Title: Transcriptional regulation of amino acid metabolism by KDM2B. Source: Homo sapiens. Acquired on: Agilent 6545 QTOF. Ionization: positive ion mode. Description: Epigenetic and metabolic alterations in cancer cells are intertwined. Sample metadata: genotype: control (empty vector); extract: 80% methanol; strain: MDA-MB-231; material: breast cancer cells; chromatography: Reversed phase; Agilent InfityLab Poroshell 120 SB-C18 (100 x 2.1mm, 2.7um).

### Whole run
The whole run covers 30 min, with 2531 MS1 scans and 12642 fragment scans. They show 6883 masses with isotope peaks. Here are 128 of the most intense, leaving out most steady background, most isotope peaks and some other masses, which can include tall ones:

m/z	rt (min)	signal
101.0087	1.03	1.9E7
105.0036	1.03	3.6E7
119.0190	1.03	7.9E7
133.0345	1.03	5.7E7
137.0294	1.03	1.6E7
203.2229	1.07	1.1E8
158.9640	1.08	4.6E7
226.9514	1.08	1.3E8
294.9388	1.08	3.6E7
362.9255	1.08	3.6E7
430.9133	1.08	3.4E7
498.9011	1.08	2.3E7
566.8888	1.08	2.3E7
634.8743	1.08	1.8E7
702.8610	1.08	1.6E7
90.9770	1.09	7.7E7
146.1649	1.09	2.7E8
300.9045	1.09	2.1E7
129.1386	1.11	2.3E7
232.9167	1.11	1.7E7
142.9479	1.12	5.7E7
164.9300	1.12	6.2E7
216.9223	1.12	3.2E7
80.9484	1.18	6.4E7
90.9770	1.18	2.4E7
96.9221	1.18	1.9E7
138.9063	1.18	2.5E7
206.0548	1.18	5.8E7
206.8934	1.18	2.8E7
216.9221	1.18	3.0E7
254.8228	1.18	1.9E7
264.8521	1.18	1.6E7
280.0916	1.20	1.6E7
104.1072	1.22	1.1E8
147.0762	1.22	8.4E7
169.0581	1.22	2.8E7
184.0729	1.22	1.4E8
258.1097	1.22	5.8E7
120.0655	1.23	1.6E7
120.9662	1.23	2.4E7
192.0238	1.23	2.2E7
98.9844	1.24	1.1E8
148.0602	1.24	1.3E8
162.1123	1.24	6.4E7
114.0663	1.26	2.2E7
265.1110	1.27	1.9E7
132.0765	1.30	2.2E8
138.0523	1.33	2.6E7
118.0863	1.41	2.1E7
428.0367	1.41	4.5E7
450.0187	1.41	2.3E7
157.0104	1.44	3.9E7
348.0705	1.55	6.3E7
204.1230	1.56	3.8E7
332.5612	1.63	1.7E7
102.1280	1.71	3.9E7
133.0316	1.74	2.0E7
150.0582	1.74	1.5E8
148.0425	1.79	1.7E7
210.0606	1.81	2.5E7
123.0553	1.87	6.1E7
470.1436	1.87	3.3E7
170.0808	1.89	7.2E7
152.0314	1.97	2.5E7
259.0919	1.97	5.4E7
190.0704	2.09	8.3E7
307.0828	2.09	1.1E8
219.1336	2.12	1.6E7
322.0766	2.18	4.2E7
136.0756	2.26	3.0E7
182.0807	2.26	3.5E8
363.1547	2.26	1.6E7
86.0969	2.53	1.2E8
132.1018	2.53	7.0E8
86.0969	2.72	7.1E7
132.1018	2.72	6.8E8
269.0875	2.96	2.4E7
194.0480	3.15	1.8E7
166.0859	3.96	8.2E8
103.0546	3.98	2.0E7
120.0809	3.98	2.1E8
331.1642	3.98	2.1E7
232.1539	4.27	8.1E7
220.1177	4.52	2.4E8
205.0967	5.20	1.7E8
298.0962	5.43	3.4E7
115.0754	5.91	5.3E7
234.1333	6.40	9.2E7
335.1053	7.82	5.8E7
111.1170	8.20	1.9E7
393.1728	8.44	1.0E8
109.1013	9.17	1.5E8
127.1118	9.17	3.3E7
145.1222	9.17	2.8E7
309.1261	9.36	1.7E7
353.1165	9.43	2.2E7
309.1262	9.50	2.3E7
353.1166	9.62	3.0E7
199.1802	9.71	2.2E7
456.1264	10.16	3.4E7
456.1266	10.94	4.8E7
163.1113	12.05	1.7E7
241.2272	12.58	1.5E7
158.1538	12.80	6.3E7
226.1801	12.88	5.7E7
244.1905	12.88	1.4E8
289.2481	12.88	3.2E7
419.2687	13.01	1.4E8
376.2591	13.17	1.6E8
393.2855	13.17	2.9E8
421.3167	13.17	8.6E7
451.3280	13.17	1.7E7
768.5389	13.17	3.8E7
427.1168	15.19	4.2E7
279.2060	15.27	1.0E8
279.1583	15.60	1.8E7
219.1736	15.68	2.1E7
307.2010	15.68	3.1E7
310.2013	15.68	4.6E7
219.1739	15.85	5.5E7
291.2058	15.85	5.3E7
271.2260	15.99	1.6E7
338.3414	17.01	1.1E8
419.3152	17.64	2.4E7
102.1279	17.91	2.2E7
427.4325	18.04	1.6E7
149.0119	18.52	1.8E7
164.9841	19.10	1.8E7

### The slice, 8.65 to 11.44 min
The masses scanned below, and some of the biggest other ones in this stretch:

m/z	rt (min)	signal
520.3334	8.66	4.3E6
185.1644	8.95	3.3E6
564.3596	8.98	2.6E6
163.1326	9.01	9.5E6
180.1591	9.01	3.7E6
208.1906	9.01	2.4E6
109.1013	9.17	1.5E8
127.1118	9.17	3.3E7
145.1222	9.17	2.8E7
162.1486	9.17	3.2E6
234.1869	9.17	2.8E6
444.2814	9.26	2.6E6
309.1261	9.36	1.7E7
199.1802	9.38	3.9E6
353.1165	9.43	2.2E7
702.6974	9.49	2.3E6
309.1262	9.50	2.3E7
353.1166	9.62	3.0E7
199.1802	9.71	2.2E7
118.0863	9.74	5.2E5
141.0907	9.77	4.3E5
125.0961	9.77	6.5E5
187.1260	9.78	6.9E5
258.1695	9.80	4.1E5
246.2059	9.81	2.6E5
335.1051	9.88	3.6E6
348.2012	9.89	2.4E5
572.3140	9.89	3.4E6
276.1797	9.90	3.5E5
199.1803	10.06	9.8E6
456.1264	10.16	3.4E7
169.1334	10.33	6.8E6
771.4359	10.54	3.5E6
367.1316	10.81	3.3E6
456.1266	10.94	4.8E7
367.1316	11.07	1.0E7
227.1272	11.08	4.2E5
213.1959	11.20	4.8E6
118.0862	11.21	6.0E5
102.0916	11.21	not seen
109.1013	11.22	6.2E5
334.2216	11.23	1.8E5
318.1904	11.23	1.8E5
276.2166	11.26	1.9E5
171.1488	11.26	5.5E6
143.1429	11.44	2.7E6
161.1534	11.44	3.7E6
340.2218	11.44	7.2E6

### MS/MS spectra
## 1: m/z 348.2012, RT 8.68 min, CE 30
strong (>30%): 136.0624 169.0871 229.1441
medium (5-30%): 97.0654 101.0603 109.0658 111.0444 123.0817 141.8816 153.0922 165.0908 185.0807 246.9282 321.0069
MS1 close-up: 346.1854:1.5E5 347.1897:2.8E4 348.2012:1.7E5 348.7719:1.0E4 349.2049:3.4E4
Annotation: Ion formula probably C16H30NO7+. The call may need more than this one scan.

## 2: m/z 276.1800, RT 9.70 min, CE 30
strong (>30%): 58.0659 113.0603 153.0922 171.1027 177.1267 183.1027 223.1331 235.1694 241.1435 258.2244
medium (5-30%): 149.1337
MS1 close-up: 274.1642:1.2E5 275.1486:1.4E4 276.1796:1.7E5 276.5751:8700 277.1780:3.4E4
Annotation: Ion formula probably C13H26NO5+.

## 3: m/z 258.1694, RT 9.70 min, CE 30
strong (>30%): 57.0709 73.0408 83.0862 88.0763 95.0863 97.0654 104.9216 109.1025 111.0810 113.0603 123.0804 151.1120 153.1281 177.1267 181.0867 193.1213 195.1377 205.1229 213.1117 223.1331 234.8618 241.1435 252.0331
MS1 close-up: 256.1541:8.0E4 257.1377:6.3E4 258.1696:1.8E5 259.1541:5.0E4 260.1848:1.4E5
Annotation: Ion formula probably C13H24NO4+.

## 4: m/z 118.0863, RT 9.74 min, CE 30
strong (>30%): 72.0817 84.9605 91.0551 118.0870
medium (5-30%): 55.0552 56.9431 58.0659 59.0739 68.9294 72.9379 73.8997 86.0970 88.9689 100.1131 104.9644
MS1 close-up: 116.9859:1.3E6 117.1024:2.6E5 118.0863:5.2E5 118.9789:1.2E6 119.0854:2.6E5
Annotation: Ion formula C5H12NO2+; adduct and structure open.

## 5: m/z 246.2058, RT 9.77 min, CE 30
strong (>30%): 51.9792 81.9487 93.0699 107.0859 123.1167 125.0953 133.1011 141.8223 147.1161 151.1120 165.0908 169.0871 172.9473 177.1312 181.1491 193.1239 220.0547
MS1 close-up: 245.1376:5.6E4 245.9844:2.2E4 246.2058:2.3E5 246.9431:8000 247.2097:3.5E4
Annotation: Ion formula probably C13H28NO3+. A better scan would help confirm this.

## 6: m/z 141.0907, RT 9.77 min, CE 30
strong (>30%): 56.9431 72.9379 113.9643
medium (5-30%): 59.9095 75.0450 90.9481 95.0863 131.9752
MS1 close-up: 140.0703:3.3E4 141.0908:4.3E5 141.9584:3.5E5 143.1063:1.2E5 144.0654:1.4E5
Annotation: Ion C8H13O2+, likely [M+H]+ of C8H12O2; structure open. Much of the strong signal is not assigned to this ion.

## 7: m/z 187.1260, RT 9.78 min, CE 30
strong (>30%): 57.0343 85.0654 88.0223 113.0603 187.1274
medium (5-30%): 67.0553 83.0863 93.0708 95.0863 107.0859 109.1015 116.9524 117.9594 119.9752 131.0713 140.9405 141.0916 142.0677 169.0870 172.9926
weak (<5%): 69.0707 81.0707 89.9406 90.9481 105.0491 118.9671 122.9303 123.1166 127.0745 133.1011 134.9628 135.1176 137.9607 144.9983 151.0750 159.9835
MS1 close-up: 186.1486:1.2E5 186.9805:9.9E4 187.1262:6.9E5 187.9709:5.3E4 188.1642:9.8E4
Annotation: Ion formula probably C9H19N2S+. Much of the strong signal is not assigned to this ion.

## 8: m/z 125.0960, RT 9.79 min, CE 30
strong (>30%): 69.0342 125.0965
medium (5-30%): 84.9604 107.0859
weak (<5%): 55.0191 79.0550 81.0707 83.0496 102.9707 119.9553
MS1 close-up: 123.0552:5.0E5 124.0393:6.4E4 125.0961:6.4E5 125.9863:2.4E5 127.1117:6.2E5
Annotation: Ion C8H13O+, likely [M+H]+ of C8H12O; structure open.
Candidates for C8H12O [M+H]+, with the chance of each: 13% 3,5-Dimethyl-2-cyclohexen-1-one, CC1=CC(=O)CC(C)C1; 12% 2-methylhepta-2,5-dien-4-one, CC=CC(=O)C=C(C)C; 4% 3,6-dimethylcyclohex-2-en-1-one, CC1=CC(=O)C(C)CC1; 71% none of these

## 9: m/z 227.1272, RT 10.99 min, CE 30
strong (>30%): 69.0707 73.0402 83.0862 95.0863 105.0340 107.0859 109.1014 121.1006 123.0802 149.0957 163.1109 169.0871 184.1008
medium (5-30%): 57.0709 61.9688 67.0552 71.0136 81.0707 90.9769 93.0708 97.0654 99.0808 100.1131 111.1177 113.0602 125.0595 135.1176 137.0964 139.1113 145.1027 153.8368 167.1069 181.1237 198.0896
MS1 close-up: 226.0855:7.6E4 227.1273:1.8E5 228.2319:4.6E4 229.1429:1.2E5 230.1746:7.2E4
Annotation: Ion C12H19O4+, likely [M+H]+ of C12H18O4; structure open.

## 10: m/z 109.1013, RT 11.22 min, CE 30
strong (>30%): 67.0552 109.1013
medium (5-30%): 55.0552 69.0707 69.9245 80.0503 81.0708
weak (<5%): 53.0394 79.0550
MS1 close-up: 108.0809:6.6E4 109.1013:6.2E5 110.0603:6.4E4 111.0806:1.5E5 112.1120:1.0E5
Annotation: Ion formula C8H13+; adduct and structure open.

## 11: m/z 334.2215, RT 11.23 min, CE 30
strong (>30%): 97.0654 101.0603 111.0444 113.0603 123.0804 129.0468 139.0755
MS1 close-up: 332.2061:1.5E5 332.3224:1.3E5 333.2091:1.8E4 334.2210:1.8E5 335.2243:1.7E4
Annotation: Ion formula probably C16H32NO6+.

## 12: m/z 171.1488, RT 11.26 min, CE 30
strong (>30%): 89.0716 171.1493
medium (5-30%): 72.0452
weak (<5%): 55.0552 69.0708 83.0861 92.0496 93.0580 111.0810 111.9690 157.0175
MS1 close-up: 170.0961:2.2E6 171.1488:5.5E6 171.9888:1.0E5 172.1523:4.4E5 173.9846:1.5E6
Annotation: Ion formula C9H19N2O+; adduct and structure open.

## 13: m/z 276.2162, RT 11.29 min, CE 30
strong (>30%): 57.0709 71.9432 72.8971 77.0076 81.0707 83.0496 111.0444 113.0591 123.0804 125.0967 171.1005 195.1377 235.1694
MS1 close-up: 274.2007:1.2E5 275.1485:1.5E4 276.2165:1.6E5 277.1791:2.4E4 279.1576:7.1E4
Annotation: Ion formula probably C14H30NO4+. A better scan would help confirm this.

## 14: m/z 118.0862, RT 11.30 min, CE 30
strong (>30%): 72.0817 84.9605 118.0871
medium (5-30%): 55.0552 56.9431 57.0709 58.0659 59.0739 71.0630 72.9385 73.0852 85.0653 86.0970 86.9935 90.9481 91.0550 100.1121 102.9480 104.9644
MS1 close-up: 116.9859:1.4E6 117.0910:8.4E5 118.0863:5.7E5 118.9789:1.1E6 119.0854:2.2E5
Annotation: Ion formula C5H12NO2+; adduct and structure open.

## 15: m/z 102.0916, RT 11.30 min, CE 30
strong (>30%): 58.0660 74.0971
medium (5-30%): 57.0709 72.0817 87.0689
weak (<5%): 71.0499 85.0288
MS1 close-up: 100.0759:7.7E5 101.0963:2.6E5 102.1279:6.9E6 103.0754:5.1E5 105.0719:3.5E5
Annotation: Ion formula C5H12NO+; adduct and structure open.

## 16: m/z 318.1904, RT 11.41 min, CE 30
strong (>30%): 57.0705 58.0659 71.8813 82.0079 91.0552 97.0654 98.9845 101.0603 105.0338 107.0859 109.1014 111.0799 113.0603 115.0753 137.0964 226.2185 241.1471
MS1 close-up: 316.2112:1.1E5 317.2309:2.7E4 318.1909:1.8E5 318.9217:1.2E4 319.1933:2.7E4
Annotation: Ion formula probably C15H28NO6+. A better scan would help confirm this.

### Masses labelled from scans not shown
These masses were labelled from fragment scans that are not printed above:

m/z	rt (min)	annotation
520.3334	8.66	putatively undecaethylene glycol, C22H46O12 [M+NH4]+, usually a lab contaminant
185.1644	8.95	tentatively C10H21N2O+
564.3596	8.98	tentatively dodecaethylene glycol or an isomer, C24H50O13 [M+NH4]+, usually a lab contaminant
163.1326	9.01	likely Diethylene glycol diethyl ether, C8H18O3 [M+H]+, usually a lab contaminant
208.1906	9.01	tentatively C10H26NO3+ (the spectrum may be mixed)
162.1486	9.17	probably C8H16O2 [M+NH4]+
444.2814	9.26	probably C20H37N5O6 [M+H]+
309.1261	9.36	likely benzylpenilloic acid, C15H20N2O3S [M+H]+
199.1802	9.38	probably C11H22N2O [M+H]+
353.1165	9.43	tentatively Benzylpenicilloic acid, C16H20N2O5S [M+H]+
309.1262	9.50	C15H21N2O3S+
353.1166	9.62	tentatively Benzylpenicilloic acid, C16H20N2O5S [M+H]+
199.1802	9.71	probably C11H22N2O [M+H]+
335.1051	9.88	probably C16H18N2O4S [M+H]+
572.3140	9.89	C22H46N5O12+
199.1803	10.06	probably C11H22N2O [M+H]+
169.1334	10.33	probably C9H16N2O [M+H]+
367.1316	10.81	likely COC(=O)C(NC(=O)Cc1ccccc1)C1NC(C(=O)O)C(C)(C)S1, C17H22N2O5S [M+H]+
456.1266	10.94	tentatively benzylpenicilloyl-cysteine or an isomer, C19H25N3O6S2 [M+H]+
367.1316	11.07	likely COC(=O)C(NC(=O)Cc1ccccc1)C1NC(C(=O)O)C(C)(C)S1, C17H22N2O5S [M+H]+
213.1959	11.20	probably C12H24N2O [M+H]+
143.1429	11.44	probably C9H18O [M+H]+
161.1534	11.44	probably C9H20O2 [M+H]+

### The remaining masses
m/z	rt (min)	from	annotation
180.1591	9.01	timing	probably [M+NH4]+ of the molecule that gives 163.1326 (likely Diethylene glycol diethyl ether), usually a lab contaminant
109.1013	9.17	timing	probably [M+H-2H2O]+ of the molecule that gives 162.1486 (C8H16O2)
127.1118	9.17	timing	probably [M+H-H2O]+ of the molecule that gives 162.1486 (C8H16O2)
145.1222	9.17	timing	probably [M+H]+ of the molecule that gives 162.1486 (C8H16O2)
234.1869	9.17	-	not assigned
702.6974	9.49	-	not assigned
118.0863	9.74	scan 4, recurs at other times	probably C5H12NO2+ (perhaps background, or a peak's tail)
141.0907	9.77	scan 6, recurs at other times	probably C8H12O2 [M+H]+ (the spectrum may be mixed) (perhaps background, or a peak's tail)
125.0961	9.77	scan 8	probably C8H12O [M+H]+
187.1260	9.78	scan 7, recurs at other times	tentatively C9H19N2S+ (the spectrum may be mixed) (perhaps background, or a peak's tail)
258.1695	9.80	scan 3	tentatively C13H24NO4+
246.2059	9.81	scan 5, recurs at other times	tentatively C13H28NO3+ (perhaps background, or a peak's tail)
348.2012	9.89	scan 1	tentatively C16H30NO7+
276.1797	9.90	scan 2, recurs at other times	tentatively C13H26NO5+ (perhaps background, or a peak's tail)
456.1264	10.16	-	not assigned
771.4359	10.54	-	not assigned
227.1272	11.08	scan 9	probably C12H18O4 [M+H]+
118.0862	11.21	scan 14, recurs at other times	C5H12NO2+ (perhaps background, or a peak's tail)
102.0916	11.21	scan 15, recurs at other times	C5H12NO+ (not in the survey scan, so doubtful) (perhaps background, or a peak's tail)
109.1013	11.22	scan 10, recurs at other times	C8H13+ (perhaps background, or a peak's tail)
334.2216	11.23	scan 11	tentatively C16H32NO6+
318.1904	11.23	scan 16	tentatively C15H28NO6+
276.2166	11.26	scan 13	tentatively C14H30NO4+
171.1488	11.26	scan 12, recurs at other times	C9H19N2O+ (perhaps background, or a peak's tail)
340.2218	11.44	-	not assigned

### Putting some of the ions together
- At 9.01 min, 2 masses probably come from one molecule, likely Diethylene glycol diethyl ether (C8H18O3), usually a lab contaminant: 163.1326 [M+H]+ and 180.1591 [M+NH4]+.
- At 9.17 min, 4 masses probably come from one molecule, C8H16O2: 162.1486 [M+NH4]+, 145.1222 [M+H]+, 127.1118 [M+H-H2O]+ and 109.1013 [M+H-2H2O]+.